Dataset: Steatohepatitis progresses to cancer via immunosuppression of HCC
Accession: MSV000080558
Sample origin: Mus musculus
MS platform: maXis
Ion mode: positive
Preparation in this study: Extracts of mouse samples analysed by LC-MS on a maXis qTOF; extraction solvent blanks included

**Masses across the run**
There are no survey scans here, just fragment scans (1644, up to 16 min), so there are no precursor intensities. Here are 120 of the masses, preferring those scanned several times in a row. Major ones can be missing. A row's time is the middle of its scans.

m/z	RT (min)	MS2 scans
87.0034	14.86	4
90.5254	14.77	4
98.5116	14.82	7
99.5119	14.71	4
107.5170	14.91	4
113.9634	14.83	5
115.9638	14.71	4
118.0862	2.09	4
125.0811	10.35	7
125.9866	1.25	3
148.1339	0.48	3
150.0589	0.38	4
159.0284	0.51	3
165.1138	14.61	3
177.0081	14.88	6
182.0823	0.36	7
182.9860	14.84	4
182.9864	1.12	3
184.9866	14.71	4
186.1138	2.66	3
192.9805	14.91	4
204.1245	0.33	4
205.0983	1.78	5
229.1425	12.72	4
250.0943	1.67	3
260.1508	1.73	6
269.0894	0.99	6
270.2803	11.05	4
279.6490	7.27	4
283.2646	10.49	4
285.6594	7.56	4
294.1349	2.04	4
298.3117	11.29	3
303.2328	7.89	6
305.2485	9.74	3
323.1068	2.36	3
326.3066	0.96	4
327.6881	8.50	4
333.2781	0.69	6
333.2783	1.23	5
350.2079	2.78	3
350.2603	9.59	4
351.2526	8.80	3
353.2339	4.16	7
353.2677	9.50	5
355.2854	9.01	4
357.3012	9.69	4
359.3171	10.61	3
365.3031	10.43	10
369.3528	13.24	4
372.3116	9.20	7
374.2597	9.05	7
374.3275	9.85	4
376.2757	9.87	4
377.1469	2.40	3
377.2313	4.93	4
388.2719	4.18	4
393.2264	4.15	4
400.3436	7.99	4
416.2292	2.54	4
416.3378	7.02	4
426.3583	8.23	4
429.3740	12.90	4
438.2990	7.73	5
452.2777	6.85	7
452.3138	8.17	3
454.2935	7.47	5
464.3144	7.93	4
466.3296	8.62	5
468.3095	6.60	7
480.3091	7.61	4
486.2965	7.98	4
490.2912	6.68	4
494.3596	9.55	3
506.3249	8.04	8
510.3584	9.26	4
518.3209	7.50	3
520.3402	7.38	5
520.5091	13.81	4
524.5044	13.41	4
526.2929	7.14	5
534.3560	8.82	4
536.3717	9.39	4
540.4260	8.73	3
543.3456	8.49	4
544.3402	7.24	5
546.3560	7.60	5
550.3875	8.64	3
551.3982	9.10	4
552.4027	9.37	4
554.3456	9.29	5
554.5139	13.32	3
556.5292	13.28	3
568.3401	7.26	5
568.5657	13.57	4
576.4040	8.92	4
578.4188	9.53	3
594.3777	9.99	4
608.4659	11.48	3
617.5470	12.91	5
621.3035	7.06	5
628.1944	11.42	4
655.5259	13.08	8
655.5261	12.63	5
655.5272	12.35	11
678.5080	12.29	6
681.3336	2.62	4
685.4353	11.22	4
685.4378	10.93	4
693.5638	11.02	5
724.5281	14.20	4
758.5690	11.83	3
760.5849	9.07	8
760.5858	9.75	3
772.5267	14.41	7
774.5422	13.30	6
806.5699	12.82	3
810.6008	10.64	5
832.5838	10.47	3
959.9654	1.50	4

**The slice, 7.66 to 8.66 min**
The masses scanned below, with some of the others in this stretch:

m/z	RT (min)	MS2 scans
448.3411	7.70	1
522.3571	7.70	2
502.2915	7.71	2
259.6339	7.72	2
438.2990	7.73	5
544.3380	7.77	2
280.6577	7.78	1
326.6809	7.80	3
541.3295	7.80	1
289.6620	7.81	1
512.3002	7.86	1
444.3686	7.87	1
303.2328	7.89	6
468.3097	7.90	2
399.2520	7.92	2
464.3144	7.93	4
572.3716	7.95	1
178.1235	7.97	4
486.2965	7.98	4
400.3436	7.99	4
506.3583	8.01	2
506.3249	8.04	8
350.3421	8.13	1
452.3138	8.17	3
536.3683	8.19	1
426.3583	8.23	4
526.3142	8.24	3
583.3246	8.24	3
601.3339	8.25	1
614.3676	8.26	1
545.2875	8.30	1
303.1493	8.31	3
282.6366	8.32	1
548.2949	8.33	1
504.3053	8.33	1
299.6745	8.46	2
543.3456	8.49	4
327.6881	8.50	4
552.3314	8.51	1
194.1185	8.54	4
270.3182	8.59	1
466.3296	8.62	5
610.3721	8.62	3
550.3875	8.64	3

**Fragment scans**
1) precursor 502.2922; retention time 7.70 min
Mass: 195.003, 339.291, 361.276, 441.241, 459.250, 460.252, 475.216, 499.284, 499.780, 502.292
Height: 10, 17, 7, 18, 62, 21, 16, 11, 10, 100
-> Peaks explained: 459.250 C21H41NaO7P+, 441.241 C21H39NaO6P+, 339.291 C21H39O3+, 195.003 C3H9NaO6P+. Likely formula C23H46NO7P ([M+Na]+, ion C23H46NNaO7P+). (p = 0.92) Likely class: Glycerophospholipids.

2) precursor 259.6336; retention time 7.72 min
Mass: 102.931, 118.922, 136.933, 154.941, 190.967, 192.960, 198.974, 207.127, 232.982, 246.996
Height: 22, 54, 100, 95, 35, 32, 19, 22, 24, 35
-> Reads as inorganic or metal-containing ion. A better scan would help confirm this. (p = 0.78)

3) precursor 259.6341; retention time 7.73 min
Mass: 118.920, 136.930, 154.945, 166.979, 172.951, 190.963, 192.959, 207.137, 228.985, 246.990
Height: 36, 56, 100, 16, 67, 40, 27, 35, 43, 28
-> Reads as inorganic or metal-containing ion. (p = 0.80)

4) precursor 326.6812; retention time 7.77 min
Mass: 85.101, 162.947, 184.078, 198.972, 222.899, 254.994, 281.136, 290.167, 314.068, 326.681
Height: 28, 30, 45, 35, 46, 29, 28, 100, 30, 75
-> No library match. No formula scored well. Low-mass fragments fit 85.101 C6H13+.

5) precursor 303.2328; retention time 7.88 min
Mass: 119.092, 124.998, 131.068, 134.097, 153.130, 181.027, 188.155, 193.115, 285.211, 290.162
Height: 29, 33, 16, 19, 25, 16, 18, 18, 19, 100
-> Composition C20H31O2+; not identified further. A better scan would help confirm this. Much of the strong signal is not assigned to this ion.

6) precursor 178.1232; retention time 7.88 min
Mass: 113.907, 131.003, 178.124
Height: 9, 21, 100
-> Best ion formula, uncertain: C11H16NO+. A better scan would help confirm this.

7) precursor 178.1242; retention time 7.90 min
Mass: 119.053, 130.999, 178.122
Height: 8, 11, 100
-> Best ion formula, uncertain: C11H16NO+. A better scan would help confirm this.

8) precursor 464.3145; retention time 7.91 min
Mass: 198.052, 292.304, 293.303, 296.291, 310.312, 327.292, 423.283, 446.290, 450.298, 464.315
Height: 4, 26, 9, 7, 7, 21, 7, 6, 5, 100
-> Composition C23H47NO6P+; not identified further. A better scan would help confirm this.

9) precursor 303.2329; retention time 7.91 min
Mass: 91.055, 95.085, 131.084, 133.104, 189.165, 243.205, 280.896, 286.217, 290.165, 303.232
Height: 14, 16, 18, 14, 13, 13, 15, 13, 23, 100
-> Peaks explained: 189.165 C14H21+, 95.085 C7H11+, 91.055 C7H7+. Composition C20H31O2+; not identified further.

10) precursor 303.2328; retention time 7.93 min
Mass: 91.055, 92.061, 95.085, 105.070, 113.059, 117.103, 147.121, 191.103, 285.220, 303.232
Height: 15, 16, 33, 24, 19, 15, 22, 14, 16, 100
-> Assigned ions: 105.070 C8H9+, 95.085 C7H11+. Composition C20H31O2+; not identified further.

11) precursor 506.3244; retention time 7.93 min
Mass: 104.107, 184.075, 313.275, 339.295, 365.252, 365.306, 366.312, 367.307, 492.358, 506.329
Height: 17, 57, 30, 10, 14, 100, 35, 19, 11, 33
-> Fragment formulas: 365.306 C23H41O3+, 313.275 C19H37O3+, 184.075 C5H15NO4P+, 104.107 C5H14NO+. Best ion formula, uncertain: C25H49NO7P+. (p = 0.80) Likely class: Glycerophospholipids.

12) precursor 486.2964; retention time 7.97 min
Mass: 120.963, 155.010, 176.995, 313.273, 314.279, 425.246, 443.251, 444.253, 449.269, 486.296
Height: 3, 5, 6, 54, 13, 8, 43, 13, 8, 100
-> Assigned ions: 425.246 C21H39NaO5P+, 313.273 C19H37O3+. Probably LPE O-18:2, C23H46NO6P, as [M+Na]+.

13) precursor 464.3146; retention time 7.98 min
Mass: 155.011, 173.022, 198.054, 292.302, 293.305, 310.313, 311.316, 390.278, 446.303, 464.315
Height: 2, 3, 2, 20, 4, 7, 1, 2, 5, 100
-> Appears at about the same time as scan 12, and the two masses fit one molecule, C23H46NO6P, as [M+Na]+ there and [M+H]+ here. Assigned product ions: 446.303 C23H45NO5P+, 310.313 C20H40NO+, 292.302 C20H38N+. A weak lead: LPE O-18:2, C23H46NO6P, [M+H]+. (p = 0.56)

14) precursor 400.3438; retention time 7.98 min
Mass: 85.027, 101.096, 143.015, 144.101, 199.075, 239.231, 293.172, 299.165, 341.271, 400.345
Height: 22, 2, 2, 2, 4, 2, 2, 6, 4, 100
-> Fragment formulas: 341.271 C20H37O4+, 101.096 C6H13O+. Composition C23H46NO4+; not identified further.

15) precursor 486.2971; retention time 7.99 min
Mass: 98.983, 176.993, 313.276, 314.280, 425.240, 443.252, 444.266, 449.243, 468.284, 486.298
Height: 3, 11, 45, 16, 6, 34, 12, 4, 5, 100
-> A weak lead: LPE O-18:2, C23H46NO6P, [M+Na]+. A better scan would help confirm this. (p = 0.54)

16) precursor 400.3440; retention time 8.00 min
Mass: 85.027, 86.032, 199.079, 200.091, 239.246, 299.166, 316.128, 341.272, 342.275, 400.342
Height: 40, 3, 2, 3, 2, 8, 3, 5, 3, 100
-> Composition C23H46NO4+; not identified further. A better scan would help confirm this.

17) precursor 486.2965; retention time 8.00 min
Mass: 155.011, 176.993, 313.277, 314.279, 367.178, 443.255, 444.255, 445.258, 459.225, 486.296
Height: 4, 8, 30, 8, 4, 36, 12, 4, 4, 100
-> Assigned product ions: 443.255 C21H41NaO6P+, 176.993 C3H7NaO5P+. A weak lead: LPE O-18:2, C23H46NO6P, [M+Na]+. (p = 0.58)

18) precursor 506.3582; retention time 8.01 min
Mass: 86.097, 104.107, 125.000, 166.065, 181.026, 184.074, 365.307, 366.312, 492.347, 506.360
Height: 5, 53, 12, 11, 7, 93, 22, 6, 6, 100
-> Fragment formulas: 184.074 C5H15NO4P+, 104.107 C5H14NO+. Lipid LPC O-18:2 (C26H52NO6P, [M+H]+); chains and positions are not fixed. (p = 0.91)

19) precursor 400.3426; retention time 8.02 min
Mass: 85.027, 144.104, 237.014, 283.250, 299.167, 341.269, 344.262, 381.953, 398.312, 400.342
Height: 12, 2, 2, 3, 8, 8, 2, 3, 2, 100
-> Composition C23H46NO4+; not identified further.

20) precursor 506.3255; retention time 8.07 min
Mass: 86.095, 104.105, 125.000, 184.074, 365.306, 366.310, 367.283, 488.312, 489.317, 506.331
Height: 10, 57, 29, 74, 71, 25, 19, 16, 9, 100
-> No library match. No formula scored well. Neutral losses: C2H8NO4P to 365.306.

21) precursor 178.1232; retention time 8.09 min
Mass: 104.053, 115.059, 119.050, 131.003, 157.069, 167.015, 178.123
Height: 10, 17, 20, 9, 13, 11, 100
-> Best ion formula, uncertain: C11H16NO+.

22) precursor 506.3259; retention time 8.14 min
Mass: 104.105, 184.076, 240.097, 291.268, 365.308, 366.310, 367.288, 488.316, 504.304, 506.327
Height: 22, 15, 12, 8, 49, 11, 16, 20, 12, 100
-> Composition C25H49NO7P+; not identified further. (p = 0.97) Likely class: Glycerophospholipids. A better scan would help confirm this.

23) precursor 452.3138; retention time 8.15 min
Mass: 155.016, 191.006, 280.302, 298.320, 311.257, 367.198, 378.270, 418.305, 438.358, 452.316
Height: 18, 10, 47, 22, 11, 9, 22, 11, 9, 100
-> Best ion formula, uncertain: C22H47NO6P+. A better scan would help confirm this.

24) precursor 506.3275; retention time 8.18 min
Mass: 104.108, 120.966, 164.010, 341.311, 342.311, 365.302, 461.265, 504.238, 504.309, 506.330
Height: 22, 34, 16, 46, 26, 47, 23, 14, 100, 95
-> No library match. No formula scored well. Low-mass fragments fit 104.108 C5H14NO+. Commonly read as 104.108 (choline), though other structures fit.

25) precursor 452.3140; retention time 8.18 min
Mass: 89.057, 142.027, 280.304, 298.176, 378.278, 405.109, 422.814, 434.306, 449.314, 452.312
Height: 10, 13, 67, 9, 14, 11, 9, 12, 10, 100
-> Fragments: 378.278 C19H41NO4P+, 142.027 C2H9NO4P+. Best ion formula, uncertain: C22H47NO6P+.

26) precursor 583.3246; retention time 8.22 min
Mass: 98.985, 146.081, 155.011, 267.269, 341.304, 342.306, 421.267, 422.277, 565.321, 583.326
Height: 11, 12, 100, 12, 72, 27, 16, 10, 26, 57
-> Probably LPI 18:0, C27H53O12P, as [M+H-H2O]+. A better scan would help confirm this. (p = 0.79)

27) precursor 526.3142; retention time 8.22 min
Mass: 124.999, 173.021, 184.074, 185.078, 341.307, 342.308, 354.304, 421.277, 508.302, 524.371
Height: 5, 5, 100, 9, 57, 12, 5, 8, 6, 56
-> Assigned product ions: 508.302 C24H47NO8P+, 341.307 C21H41O3+, 184.074 C5H15NO4P+, 173.021 C3H10O6P+, 124.999 C2H6O4P+. A weak lead: LPS 18:0, C24H48NO9P, [M+H]+. (p = 0.55)

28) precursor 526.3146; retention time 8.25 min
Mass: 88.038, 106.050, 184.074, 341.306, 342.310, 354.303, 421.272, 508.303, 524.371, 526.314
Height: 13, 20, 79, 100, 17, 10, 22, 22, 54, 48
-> Fragments: 508.303 C24H47NO8P+, 341.306 C21H41O3+, 184.074 C5H15NO4P+. Probably LPS 18:0, C24H48NO9P, as [M+H]+. (p = 0.77)

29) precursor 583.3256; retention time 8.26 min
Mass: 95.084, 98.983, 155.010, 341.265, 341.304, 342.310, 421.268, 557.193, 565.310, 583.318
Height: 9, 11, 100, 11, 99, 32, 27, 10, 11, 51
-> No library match. No formula scored well.

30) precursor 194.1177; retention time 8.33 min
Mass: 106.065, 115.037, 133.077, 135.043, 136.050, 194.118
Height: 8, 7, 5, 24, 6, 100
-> Fragment formulas: 135.043 C8H7O2+, 106.065 C7H8N+. Likely formula C11H15NO2 ([M+H]+, ion C11H16NO2+). (p = 0.90)

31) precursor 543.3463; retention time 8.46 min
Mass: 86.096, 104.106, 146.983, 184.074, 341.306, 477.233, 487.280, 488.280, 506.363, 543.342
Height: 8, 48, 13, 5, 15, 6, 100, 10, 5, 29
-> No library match. No formula scored well. Low-mass fragments fit 104.106 C5H14NO+, 86.096 C5H12N+. Commonly read as 104.106 (choline), though other structures fit.

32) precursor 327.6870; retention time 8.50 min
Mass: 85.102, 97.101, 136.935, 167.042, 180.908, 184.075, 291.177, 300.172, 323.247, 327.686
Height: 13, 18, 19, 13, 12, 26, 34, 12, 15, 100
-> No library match. No formula scored well. Low-mass fragments fit 97.101 C7H13+, 85.102 C6H13+.

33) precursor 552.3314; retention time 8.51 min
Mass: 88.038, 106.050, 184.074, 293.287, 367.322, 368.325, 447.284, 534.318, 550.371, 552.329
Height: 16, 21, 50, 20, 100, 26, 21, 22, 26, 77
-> Fragments: 534.318 C26H49NO8P+, 367.322 C23H43O3+, 184.074 C5H15NO4P+. A weak lead: LPS 20:1, C26H50NO9P, [M+H]+. (p = 0.68)

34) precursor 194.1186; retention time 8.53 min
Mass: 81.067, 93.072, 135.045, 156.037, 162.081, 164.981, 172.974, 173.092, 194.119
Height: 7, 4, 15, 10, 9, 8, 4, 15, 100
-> Best ion formula, uncertain: C11H16NO2+. A better scan would help confirm this.

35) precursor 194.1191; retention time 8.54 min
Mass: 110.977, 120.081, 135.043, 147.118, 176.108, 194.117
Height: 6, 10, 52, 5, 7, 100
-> Composition C11H16NO2+; not identified further. A better scan would help confirm this.

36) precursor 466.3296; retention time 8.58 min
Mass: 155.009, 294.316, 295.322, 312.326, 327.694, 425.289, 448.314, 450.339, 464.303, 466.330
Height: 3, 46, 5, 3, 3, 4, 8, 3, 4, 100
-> A weak lead: LPE O-18:1, C23H48NO6P, [M+H]+. A better scan would help confirm this. (p = 0.54)

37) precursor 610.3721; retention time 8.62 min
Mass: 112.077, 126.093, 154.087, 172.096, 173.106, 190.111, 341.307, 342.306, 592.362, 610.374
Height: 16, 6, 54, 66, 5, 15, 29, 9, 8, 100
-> Likely formula C29H56NO10P ([M+H]+, ion C29H57NO10P+). (p = 0.94). Likely class: Glycerophospholipids.
Structure candidates for C29H56NO10P [M+H]+, most likely first: CCCCCCCCCCCCCCCCCC(=O)OCC(O)COP(=O)(O)OCC(NC(=O)CCCC)C(=O)O: 24% | CCCCCCCCCCCCCCCCCC(=O)OCC(O)COP(=O)(O)OCCNC(=O)CCCCC(=O)O (in silico): 3% | none of these: 73%

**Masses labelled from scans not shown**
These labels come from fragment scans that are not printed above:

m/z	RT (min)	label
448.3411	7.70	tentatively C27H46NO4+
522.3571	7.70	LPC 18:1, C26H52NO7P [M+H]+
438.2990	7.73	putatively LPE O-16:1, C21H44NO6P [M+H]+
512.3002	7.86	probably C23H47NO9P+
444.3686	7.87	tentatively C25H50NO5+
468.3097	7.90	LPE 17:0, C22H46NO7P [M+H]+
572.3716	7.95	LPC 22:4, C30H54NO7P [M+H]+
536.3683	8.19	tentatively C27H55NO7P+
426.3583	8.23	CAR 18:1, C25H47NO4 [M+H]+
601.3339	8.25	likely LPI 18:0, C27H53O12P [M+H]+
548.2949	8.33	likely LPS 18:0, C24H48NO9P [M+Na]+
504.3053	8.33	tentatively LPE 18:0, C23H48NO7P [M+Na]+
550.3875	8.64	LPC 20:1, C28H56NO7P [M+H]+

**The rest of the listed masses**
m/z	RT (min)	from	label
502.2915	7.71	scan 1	probably C23H46NO7P [M+Na]+
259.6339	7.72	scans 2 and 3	probably an inorganic or metal-containing ion
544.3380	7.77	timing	probably [M+Na]+ of the molecule that gives 522.3571 (LPC 18:1)
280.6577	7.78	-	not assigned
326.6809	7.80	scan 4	not assigned
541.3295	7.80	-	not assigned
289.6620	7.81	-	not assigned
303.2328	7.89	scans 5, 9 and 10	probably C20H31O2+ (the spectrum may be mixed)
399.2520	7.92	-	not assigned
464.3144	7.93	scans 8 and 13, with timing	probably [M+H]+ of the molecule that gives 486.2965 (likely LPE O-18:2)
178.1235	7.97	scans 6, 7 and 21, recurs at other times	tentatively C11H16NO+ (perhaps background, or a peak's tail)
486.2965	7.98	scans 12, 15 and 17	likely LPE O-18:2, C23H46NO6P [M+Na]+
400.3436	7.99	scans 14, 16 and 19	probably C23H46NO4+
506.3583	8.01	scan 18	LPC O-18:2, C26H52NO6P [M+H]+
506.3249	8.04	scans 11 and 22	tentatively C25H49NO7P+
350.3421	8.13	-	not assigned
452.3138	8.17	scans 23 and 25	tentatively C22H47NO6P+
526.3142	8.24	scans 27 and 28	likely LPS 18:0, C24H48NO9P [M+H]+
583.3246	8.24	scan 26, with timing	probably [M+H-H2O]+ of the molecule that gives 601.3339 (likely LPI 18:0)
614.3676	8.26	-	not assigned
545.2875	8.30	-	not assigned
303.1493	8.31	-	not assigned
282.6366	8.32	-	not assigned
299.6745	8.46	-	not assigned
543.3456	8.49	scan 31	not assigned
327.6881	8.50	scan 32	not assigned
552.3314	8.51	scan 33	tentatively LPS 20:1, C26H50NO9P [M+H]+
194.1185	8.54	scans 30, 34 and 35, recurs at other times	probably C11H15NO2 [M+H]+ (perhaps background, or a peak's tail)
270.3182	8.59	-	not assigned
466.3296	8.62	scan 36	tentatively LPE O-18:1, C23H48NO6P [M+H]+
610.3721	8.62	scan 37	probably C29H56NO10P [M+H]+

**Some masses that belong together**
- At 7.70 min, 2 masses probably come from one molecule, LPC 18:1 (C26H52NO7P): 522.3571 [M+H]+ and 544.3380 [M+Na]+.
- At 7.98 min, 2 masses probably come from one molecule, likely LPE O-18:2 (C23H46NO6P): 486.2965 [M+Na]+ and 464.3144 [M+H]+.
- At 8.25 min, 2 masses probably come from one molecule, likely LPI 18:0 (C27H53O12P): 601.3339 [M+H]+ and 583.3246 [M+H-H2O]+.